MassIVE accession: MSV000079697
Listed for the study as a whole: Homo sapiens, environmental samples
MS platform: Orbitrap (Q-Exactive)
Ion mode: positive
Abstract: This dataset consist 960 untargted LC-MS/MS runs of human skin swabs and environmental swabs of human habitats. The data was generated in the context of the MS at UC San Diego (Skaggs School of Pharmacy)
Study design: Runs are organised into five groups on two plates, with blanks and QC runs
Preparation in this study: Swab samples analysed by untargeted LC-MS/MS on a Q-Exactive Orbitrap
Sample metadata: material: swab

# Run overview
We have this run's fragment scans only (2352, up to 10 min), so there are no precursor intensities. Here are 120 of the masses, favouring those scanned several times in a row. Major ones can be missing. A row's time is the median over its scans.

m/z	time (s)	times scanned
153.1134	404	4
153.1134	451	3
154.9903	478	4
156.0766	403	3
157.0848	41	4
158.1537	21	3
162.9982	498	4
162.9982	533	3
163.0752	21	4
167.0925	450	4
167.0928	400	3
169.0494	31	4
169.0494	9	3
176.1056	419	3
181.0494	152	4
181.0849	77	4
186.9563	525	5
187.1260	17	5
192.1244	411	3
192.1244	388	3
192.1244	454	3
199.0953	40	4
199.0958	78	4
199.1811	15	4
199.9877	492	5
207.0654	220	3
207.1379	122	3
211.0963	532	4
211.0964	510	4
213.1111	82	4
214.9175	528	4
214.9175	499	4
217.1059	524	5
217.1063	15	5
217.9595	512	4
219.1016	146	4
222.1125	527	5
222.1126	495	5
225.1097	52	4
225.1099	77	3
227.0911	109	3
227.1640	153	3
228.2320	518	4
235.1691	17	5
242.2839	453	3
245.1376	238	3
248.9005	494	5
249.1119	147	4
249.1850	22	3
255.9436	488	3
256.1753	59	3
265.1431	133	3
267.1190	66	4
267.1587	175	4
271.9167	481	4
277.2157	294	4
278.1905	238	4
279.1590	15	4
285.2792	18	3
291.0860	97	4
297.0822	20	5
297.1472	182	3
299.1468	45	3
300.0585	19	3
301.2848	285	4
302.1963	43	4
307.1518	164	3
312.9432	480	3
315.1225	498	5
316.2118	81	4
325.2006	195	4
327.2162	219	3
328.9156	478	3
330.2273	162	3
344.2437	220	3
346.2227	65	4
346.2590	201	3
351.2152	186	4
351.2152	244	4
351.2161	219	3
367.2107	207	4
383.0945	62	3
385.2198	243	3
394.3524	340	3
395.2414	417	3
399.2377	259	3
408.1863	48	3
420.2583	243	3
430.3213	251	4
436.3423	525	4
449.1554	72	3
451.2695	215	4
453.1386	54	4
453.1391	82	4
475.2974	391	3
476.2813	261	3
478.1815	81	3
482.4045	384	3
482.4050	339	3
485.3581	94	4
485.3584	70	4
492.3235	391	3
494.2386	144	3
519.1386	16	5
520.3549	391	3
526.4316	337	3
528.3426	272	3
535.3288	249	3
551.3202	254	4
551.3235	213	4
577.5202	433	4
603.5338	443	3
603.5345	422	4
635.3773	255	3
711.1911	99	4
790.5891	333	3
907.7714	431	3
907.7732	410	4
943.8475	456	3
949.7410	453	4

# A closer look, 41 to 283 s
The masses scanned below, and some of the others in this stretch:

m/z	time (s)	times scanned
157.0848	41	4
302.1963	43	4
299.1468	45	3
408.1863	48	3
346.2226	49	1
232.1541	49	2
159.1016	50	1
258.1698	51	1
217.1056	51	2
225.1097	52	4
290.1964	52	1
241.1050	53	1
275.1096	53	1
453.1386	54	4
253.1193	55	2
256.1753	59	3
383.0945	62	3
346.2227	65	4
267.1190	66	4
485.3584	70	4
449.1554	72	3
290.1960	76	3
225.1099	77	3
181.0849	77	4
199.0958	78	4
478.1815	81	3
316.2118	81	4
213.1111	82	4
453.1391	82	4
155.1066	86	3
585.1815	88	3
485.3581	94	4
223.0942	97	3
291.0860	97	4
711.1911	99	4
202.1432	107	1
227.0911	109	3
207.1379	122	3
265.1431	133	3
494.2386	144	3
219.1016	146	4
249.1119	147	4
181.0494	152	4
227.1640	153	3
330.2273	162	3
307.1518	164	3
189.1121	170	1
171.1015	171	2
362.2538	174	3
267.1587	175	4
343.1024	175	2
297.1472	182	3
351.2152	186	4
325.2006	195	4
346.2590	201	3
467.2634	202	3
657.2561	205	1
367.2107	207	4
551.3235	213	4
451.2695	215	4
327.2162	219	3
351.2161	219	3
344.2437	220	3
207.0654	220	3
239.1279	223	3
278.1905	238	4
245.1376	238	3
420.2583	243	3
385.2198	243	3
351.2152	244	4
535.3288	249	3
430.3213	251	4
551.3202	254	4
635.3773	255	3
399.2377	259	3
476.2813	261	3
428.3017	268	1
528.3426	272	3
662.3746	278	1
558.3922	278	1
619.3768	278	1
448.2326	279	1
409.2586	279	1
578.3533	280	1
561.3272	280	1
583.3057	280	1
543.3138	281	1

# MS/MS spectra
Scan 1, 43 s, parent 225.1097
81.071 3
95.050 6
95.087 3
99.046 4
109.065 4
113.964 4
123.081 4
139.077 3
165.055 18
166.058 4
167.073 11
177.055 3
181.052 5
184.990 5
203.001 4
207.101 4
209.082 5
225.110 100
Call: Precursor loses H2O to 207.101. No confident formula. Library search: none.

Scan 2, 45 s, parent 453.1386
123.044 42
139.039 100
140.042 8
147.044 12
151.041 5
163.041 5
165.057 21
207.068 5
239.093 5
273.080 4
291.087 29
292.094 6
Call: [M+H]+ of C21H24O11; a weak lead is Catechin 7-O-glucopyranoside, OCC1OC(Oc2cc(O)c3c(c2)OC(c2ccc(O)c(O)c2)C(O)C3)C(O)C(O)C1O or something close to it. Likely class: Flavonoids.
Peak assignments: m/z 123.044 C7H7O2+; m/z 139.039 C7H7O3+; m/z 147.044 C9H7O2+; m/z 291.087 C15H15O6+

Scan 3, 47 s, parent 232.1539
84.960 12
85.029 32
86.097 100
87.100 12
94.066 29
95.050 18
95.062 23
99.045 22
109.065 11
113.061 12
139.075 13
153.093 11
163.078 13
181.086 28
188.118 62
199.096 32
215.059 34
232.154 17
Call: The ion is C11H22NO4+.

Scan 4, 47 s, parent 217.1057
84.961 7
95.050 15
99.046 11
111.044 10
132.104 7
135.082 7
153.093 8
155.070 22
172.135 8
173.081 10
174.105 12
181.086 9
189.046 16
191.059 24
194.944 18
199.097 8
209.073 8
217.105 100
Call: Precursor loses H2O to 199.097, 2 H2O to 181.086. Low-mass fragments fit 155.070 C8H11O3+, 111.044 C6H7O2+, 95.050 C6H7O+. No confident formula. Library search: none.

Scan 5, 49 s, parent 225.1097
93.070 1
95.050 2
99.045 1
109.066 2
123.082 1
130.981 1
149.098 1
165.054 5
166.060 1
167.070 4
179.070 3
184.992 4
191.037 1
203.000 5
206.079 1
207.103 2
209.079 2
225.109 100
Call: Best ion formula, uncertain: C10H18NaO4+. This scan alone may not settle the call.

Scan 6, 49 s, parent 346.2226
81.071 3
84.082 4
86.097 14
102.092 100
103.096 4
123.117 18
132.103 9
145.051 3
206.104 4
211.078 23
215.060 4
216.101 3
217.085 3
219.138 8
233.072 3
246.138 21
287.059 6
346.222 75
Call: C17H32NO6+; most likely C17H31NO6 as [M+H]+. No structure assigned. This scan alone may not settle the call.
Chance of each structure for C17H31NO6 [M+H]+: CC1(C)CC(O)CC(C)(C)N1CCOC(=O)CCC(=O)OCCO (in silico) 0.15; COC(=O)CC(OCCN1C(C)(C)CC(O)CC1(C)C)C(=O)OC 0.04; other 0.81
Peak assignments: m/z 86.097 C5H12N+; m/z 102.092 C5H12NO+; m/z 123.117 C9H15+; m/z 219.138 C14H19O2+; m/z 346.222 C17H32NO6+ (precursor)

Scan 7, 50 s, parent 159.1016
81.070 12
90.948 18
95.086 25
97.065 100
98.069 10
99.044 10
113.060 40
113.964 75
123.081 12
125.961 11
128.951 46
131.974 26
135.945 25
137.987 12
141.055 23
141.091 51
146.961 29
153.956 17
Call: C8H15O3+; most likely C8H14O3 as [M+H]+. No structure assigned. Much of the strong signal is not assigned to this ion.

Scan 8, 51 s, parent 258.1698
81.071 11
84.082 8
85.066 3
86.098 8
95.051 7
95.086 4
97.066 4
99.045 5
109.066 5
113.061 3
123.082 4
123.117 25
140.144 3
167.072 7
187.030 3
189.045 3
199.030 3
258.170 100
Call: Best ion formula, uncertain: C13H24NO4+.
Peak assignments: m/z 81.071 C6H9+; m/z 85.066 C5H9O+; m/z 95.086 C7H11+; m/z 97.066 C6H9O+; m/z 123.117 C9H15+; m/z 140.144 C9H18N+; m/z 258.170 C13H24NO4+ (precursor)

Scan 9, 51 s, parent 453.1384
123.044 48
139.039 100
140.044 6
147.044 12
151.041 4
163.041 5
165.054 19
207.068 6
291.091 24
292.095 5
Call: [M+H]+ of C21H24O11; a weak lead is Catechin 7-O-glucopyranoside, OCC1OC(Oc2cc(O)c3c(c2)OC(c2ccc(O)c(O)c2)C(O)C3)C(O)C(O)C1O or something close to it. Likely class: Flavonoids.
Peak assignments: m/z 123.044 C7H7O2+; m/z 139.039 C7H7O3+; m/z 147.044 C9H7O2+; m/z 165.054 C9H9O3+

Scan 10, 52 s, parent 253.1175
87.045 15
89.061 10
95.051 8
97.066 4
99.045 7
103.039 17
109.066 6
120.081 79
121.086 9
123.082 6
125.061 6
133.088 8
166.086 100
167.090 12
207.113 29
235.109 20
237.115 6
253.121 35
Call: [M+H]+ of C12H16N2O4; probably Ser-phe, NC(CO)C(=O)NC(Cc1ccccc1)C(=O)O or a near isomer. Likely class: Carboxylic acids and derivatives.
Peak assignments: m/z 87.045 C4H7O2+; m/z 103.039 C4H7O3+; m/z 120.081 C8H10N+; m/z 166.086 C9H12NO2+ loss of C3H5NO2; m/z 207.113 C11H15N2O2+ loss of CH2O2; m/z 253.121 C12H17N2O4+ (precursor)

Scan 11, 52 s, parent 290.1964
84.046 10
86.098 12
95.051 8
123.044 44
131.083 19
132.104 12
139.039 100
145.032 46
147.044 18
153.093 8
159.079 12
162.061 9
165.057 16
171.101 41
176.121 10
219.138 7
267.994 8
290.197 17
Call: Best ion formula, uncertain: C14H28NO5+. This spectrum alone may not be enough to confirm it.
Peak assignments: m/z 123.044 C7H7O2+; m/z 139.039 C7H7O3+; m/z 147.044 C9H7O2+; m/z 171.101 C9H15O3+; m/z 219.138 C14H19O2+; m/z 290.197 C14H28NO5+ (precursor)

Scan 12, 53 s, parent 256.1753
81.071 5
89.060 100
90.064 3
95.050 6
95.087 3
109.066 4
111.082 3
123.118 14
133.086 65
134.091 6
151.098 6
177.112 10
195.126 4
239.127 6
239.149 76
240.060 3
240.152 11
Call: [M+NH4]+ of C10H22O6, probably pentaethylene glycol, OCCOCCOCCOCCOCCO. Likely class: Organooxygen compounds.
Chance of each structure for C10H22O6 [M+NH4]+: pentaethylene glycol, OCCOCCOCCOCCOCCO 0.80; other 0.20
Peak assignments: m/z 89.060 C4H9O2+ (piece *CCOCCO); m/z 95.050 C6H7O+; m/z 133.086 C6H13O3+ (piece *CCOCCOCCO); m/z 177.112 C8H17O4+ (piece *CCOCCOCCOCCO); m/z 239.149 C10H23O6+ loss of NH3

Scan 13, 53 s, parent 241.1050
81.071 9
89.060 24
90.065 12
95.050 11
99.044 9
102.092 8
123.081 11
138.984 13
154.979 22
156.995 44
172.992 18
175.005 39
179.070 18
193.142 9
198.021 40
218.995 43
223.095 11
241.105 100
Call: Precursor loses H2O to 223.095. Low-mass fragments fit 102.092 C5H12NO+, 99.044 C5H7O2+, 89.060 C4H9O2+, 81.071 C6H9+. Possible markers: 89.060 (polyethylene glycol unit). No confident formula. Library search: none.

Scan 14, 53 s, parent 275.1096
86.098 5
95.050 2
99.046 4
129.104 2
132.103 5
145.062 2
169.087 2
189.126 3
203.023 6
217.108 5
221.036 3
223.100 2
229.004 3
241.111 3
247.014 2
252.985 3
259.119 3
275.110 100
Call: No confident formula. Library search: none.

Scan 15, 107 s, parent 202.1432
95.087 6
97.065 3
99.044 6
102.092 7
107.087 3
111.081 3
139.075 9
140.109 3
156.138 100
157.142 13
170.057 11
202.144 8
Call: C10H20NO3+; most likely C10H19NO3 as [M+H]+. No structure assigned. Likely class: Carboxylic acids and derivatives.
Peak assignments: m/z 99.044 C5H7O2+; m/z 102.092 C5H12NO+; m/z 139.075 C8H11O2+; m/z 156.138 C9H18NO+ loss of CH2O2; m/z 202.144 C10H20NO3+ (precursor)

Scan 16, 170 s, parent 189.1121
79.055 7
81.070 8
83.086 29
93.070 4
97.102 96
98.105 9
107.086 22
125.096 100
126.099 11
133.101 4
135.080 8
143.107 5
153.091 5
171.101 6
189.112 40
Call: [M+H]+ of Azelaic acid (C9H16O4); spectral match. O=C(O)CCCCCCCC(=O)O Lipid shorthand: FA 9:1;O2. Belongs to Lipids and lipid-like molecules / Fatty Acyls.
Peak assignments: m/z 79.055 C6H7+; m/z 81.070 C6H9+; m/z 83.086 C6H11+; m/z 93.070 C7H9+; m/z 97.102 C7H13+ loss of C2H4O4; m/z 107.086 C8H11+; m/z 143.107 C8H15O2+ loss of CH2O2; m/z 153.091 C9H13O2+ loss of 2 H2O; m/z 171.101 C9H15O3+ loss of H2O; m/z 189.112 C9H17O4+ (precursor)

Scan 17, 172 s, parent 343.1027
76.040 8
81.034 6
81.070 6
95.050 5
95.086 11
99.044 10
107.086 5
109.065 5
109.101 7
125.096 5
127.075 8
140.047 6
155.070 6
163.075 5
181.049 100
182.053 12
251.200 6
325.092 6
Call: C15H19O9+; most likely C15H18O9 as [M+H]+. No structure assigned.
Peak assignments: m/z 81.034 C5H5O+; m/z 81.070 C6H9+; m/z 95.050 C6H7O+; m/z 95.086 C7H11+; m/z 99.044 C5H7O2+; m/z 107.086 C8H11+; m/z 109.065 C7H9O+; m/z 109.101 C8H13+; m/z 127.075 C7H11O2+; m/z 155.070 C8H11O3+; m/z 163.075 C10H11O2+; m/z 181.049 C9H9O4+; m/z 325.092 C15H17O8+ loss of H2O

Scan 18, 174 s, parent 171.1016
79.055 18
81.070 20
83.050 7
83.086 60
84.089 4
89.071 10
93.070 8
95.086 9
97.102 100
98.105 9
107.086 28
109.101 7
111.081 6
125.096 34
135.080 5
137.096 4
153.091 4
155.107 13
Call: Comes out with scan 16, and the two masses fit one molecule, C9H16O4, as [M+H]+ there and [M+H-H2O]+ here. That would make the ion C9H15O3+.
Peak assignments: m/z 79.055 C6H7+ loss of C3H8O3; m/z 81.070 C6H9+ loss of C3H6O3; m/z 83.050 C5H7O+ loss of C4H8O2; m/z 83.086 C6H11+ loss of C3H4O3; m/z 93.070 C7H9+ loss of C2H6O3; m/z 95.086 C7H11+ loss of C2H4O3; m/z 97.102 C7H13+ loss of C2H2O3; m/z 107.086 C8H11+ loss of CH2O2 + H2O; m/z 109.101 C8H13+ loss of CH2O3; m/z 111.081 C7H11O+ loss of C2H4O2; m/z 153.091 C9H13O2+ loss of H2O

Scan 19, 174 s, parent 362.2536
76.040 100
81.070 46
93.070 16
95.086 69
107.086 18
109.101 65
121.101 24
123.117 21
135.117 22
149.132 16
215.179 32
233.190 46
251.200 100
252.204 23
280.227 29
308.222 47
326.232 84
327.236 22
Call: C18H36NO6+; most likely C18H35NO6 as [M+H]+. No structure assigned. Likely class: Carboxylic acids and derivatives.
Chance of each structure for C18H35NO6 [M+H]+: O=C(O)CNC(=O)CCCCCCCC(O)C(O)CCCCCCO (in silico) 0.16; other 0.84
Peak assignments: m/z 76.040 C2H6NO2+; m/z 81.070 C6H9+; m/z 93.070 C7H9+; m/z 95.086 C7H11+; m/z 107.086 C8H11+; m/z 109.101 C8H13+; m/z 123.117 C9H15+; m/z 135.117 C10H15+; m/z 149.132 C11H17+; m/z 215.179 C16H23+; m/z 233.190 C16H25O+; m/z 251.200 C16H27O2+; m/z 280.227 C17H30NO2+; m/z 308.222 C18H30NO3+ loss of 3 H2O; m/z 326.232 C18H32NO4+ loss of 2 H2O

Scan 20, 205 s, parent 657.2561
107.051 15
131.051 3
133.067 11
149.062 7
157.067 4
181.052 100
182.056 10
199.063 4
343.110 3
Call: Best ion formula, uncertain: C34H41O13+. This scan alone may not settle the call. Much of the strong signal is not assigned to this ion.

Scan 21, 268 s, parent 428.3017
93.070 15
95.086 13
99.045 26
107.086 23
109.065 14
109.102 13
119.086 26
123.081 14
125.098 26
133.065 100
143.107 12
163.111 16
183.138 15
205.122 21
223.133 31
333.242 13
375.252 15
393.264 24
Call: C23H42NO6+; most likely C23H38O6 as [M+NH4]+. No structure assigned.
Peak assignments: m/z 93.070 C7H9+; m/z 95.086 C7H11+; m/z 99.045 C5H7O2+; m/z 107.086 C8H11+; m/z 109.065 C7H9O+; m/z 109.102 C8H13+; m/z 119.086 C9H11+; m/z 133.065 C9H9O+; m/z 143.107 C8H15O2+; m/z 163.111 C11H15O+; m/z 183.138 C11H19O2+; m/z 205.122 C13H17O2+; m/z 223.133 C13H19O3+; m/z 333.242 C21H33O3+; m/z 375.252 C23H35O4+ loss of 2 H2O + NH3; m/z 393.264 C23H37O5+ loss of H2O + NH3

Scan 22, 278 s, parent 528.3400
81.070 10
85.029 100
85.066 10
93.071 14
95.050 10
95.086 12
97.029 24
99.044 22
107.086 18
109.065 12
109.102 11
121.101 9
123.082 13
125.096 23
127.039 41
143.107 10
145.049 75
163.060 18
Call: C24H50NO11+; most likely C24H46O11 as [M+NH4]+. No structure assigned.
Chance of each structure for C24H46O11 [M+NH4]+: CCCCCCCCCCCCOC1OC(COC2OC(CO)C(O)C(O)C2O)C(O)C(O)C1O 0.06; CCCCCCCCCCCCOC1OC(CO)C(OC2OC(CO)C(O)C(O)C2O)C(O)C1O 0.04; other 0.90
Peak assignments: m/z 81.070 C6H9+; m/z 85.029 C4H5O2+; m/z 95.050 C6H7O+; m/z 95.086 C7H11+; m/z 97.029 C5H5O2+; m/z 99.044 C5H7O2+; m/z 107.086 C8H11+; m/z 109.065 C7H9O+; m/z 109.102 C8H13+; m/z 127.039 C6H7O3+; m/z 143.107 C8H15O2+; m/z 145.049 C6H9O4+; m/z 163.060 C6H11O5+

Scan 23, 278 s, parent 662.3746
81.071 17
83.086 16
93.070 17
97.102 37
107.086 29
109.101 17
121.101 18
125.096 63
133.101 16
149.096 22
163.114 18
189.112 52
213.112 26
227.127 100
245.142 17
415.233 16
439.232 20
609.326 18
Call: Best ion formula, uncertain: C32H56NO13+. This scan alone may not settle the call.
Peak assignments: m/z 83.086 C6H11+; m/z 93.070 C7H9+; m/z 97.102 C7H13+; m/z 107.086 C8H11+; m/z 109.101 C8H13+; m/z 133.101 C10H13+; m/z 149.096 C10H13O+; m/z 189.112 C9H17O4+; m/z 213.112 C11H17O4+; m/z 227.127 C12H19O4+; m/z 245.142 C15H19NO2+•; m/z 415.233 C21H35O8+; m/z 439.232 C23H35O8+; m/z 609.326 C32H49O11+ loss of 2 H2O + NH3

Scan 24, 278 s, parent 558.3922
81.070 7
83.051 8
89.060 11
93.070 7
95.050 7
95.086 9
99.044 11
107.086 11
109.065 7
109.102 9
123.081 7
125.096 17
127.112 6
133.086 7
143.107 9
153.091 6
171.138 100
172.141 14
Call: Low-mass fragments fit 143.107 C8H15O2+, 133.086 C6H13O3+, 127.112 C8H15O+, 109.102 C8H13+, 109.065 C7H9O+, 107.086 C8H11+, 99.044 C5H7O2+, 95.086 C7H11+, 95.050 C6H7O+, 93.070 C7H9+, 89.060 C4H9O2+, 81.070 C6H9+. Ranked ion formulas (unconfirmed): C30H57NO6P+, score 0.20. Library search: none.

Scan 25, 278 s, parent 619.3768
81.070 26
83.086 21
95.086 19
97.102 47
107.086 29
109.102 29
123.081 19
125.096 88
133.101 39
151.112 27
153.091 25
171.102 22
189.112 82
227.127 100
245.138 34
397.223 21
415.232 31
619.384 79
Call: Best ion formula, uncertain: C30H55N2O11+. This ion alone may not settle the call.
Peak assignments: m/z 81.070 C6H9+; m/z 83.086 C6H11+; m/z 95.086 C7H11+; m/z 97.102 C7H13+; m/z 107.086 C8H11+; m/z 109.102 C8H13+; m/z 133.101 C10H13+; m/z 151.112 C10H15O+; m/z 153.091 C9H13O2+; m/z 171.102 C9H15O3+; m/z 189.112 C9H17O4+; m/z 227.127 C12H19O4+; m/z 245.138 C12H21O5+; m/z 397.223 C21H33O7+; m/z 415.232 C21H35O8+; m/z 619.384 C30H55N2O11+ (precursor)

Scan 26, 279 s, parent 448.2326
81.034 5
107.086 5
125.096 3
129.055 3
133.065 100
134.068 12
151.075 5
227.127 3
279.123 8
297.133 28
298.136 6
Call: C24H34NO7+; most likely C24H30O7 as [M+NH4]+. No structure assigned. Likely class: Benzene and substituted derivatives.
Peak assignments: m/z 81.034 C5H5O+; m/z 107.086 C8H11+; m/z 133.065 C9H9O+; m/z 151.075 C9H11O2+; m/z 279.123 C15H19O5+; m/z 297.133 C15H21O6+

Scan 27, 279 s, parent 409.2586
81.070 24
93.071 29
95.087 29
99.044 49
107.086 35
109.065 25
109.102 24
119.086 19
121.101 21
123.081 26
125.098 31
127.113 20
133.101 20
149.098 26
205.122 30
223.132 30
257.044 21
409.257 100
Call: Low-mass fragments fit 133.101 C10H13+, 119.086 C9H11+, 109.102 C8H13+, 109.065 C7H9O+, 107.086 C8H11+, 99.044 C5H7O2+, 81.070 C6H9+. No confident formula. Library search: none.

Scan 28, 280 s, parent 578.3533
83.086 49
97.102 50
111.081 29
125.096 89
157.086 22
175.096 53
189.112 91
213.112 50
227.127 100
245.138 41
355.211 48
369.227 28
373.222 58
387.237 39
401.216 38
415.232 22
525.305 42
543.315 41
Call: Best ion formula, uncertain: C28H52NO11+.
Peak assignments: m/z 83.086 C6H11+; m/z 97.102 C7H13+; m/z 111.081 C7H11O+; m/z 157.086 C8H13O3+; m/z 175.096 C8H15O4+; m/z 189.112 C9H17O4+; m/z 213.112 C11H17O4+; m/z 227.127 C12H19O4+; m/z 245.138 C12H21O5+; m/z 355.211 C19H31O6+; m/z 369.227 C20H33O6+; m/z 373.222 C19H33O7+; m/z 387.237 C20H35O7+; m/z 401.216 C20H33O8+; m/z 415.232 C21H35O8+; m/z 525.305 C28H45O9+ loss of 2 H2O + NH3; m/z 543.315 C28H47O10+ loss of H2O + NH3

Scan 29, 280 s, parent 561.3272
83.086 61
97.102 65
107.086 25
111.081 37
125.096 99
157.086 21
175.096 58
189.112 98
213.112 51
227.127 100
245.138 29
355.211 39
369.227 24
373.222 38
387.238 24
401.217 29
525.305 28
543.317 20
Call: Best ion formula, uncertain: C28H49O11+.
Peak assignments: m/z 83.086 C6H11+; m/z 97.102 C7H13+; m/z 107.086 C8H11+; m/z 111.081 C7H11O+; m/z 157.086 C8H13O3+; m/z 175.096 C8H15O4+; m/z 189.112 C9H17O4+; m/z 213.112 C11H17O4+; m/z 227.127 C12H19O4+; m/z 355.211 C19H31O6+; m/z 369.227 C20H33O6+; m/z 373.222 C19H33O7+; m/z 387.238 C20H35O7+; m/z 401.217 C20H33O8+; m/z 525.305 C28H45O9+ loss of 2 H2O; m/z 543.317 C28H47O10+ loss of H2O

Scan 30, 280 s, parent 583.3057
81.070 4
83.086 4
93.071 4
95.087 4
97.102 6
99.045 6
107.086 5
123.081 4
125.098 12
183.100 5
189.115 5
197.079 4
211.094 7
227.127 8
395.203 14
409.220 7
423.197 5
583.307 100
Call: Best ion formula, uncertain: C28H48NaO11+.
Peak assignments: m/z 81.070 C6H9+; m/z 83.086 C6H11+; m/z 97.102 C7H13+; m/z 99.045 C5H7O2+; m/z 107.086 C8H11+; m/z 183.100 C8H16NaO3+; m/z 197.079 C8H14NaO4+; m/z 211.094 C9H16NaO4+; m/z 395.203 C19H32NaO7+; m/z 409.220 C20H34NaO7+; m/z 583.307 C28H48NaO11+ (precursor)

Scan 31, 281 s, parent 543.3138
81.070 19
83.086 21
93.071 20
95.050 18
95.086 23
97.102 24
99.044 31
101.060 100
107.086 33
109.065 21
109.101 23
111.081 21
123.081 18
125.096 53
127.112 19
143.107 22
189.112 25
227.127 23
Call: Best ion formula, uncertain: C28H47O10+.
Peak assignments: m/z 81.070 C6H9+; m/z 83.086 C6H11+; m/z 95.050 C6H7O+; m/z 95.086 C7H11+; m/z 97.102 C7H13+; m/z 99.044 C5H7O2+; m/z 101.060 C5H9O2+; m/z 107.086 C8H11+; m/z 109.065 C7H9O+; m/z 109.101 C8H13+; m/z 111.081 C7H11O+; m/z 127.112 C8H15O+; m/z 143.107 C8H15O2+; m/z 189.112 C9H17O4+; m/z 227.127 C12H19O4+

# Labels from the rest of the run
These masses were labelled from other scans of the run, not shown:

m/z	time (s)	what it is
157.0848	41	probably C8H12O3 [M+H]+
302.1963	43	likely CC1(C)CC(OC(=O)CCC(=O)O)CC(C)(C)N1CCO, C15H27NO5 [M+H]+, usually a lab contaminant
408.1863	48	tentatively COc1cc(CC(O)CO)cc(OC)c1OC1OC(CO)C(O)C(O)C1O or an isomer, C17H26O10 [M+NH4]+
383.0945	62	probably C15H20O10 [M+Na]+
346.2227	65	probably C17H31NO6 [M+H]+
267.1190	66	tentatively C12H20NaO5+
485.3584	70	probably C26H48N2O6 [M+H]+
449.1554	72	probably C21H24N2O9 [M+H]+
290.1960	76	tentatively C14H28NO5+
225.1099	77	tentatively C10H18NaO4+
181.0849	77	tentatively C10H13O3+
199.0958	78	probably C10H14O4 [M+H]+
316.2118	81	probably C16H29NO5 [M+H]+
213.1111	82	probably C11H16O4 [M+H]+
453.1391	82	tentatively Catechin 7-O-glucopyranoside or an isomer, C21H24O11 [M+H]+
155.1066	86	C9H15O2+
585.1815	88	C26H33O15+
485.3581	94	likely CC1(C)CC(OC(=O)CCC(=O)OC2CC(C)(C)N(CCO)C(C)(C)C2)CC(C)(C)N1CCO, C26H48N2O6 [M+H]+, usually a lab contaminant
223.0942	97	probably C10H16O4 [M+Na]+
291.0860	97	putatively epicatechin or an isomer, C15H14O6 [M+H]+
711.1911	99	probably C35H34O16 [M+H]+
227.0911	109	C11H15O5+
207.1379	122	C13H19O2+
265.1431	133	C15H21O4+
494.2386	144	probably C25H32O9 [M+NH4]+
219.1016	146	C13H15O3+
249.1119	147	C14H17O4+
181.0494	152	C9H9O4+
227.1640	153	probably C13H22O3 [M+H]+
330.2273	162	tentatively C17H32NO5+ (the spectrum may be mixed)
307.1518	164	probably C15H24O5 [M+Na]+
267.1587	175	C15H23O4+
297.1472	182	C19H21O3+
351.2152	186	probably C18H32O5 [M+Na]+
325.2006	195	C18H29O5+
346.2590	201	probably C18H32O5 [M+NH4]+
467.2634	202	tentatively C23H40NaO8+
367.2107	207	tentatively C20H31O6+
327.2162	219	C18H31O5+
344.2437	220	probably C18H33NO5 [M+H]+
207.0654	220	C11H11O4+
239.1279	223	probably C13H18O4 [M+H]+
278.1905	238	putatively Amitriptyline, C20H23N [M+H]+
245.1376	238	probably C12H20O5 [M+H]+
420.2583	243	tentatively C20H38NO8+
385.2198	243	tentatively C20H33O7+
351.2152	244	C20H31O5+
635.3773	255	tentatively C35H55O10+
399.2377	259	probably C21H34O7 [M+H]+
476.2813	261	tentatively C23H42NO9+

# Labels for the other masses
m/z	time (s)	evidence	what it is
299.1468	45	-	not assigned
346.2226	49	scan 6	probably C17H31NO6 [M+H]+
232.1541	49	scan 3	probably C11H22NO4+
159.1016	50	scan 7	probably C8H14O3 [M+H]+ (the spectrum may be mixed)
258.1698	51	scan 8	tentatively C13H24NO4+
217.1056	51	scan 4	not assigned
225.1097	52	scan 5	tentatively C10H18NaO4+
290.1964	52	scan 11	tentatively C14H28NO5+
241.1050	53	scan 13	not assigned
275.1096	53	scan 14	not assigned
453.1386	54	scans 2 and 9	tentatively Catechin 7-O-glucopyranoside or an isomer, C21H24O11 [M+H]+
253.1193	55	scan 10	likely Ser-phe or an isomer, C12H16N2O4 [M+H]+
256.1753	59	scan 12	likely pentaethylene glycol, C10H22O6 [M+NH4]+, usually a lab contaminant
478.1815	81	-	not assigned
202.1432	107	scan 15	probably C10H19NO3 [M+H]+
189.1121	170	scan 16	putatively Azelaic acid, C9H16O4 [M+H]+
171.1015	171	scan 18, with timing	probably [M+H-H2O]+ of the molecule that gives 189.1121 (putatively Azelaic acid)
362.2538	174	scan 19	probably C18H35NO6 [M+H]+
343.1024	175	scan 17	probably C15H18O9 [M+H]+
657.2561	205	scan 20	tentatively C34H41O13+ (the spectrum may be mixed)
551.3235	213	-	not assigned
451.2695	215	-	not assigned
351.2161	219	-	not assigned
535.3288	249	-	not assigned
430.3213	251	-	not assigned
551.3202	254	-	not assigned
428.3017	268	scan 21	probably C23H38O6 [M+NH4]+
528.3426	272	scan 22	probably C24H46O11 [M+NH4]+
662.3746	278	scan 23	tentatively C32H56NO13+
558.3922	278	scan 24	not assigned
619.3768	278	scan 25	tentatively C30H55N2O11+
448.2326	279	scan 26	probably C24H30O7 [M+NH4]+
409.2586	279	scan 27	not assigned
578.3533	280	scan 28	tentatively C28H52NO11+
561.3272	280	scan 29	tentatively C28H49O11+
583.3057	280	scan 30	tentatively C28H48NaO11+
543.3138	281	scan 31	tentatively C28H47O10+

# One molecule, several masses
- At 170 s, 2 masses probably come from one molecule, putatively Azelaic acid (C9H16O4): 189.1121 [M+H]+ and 171.1015 [M+H-H2O]+.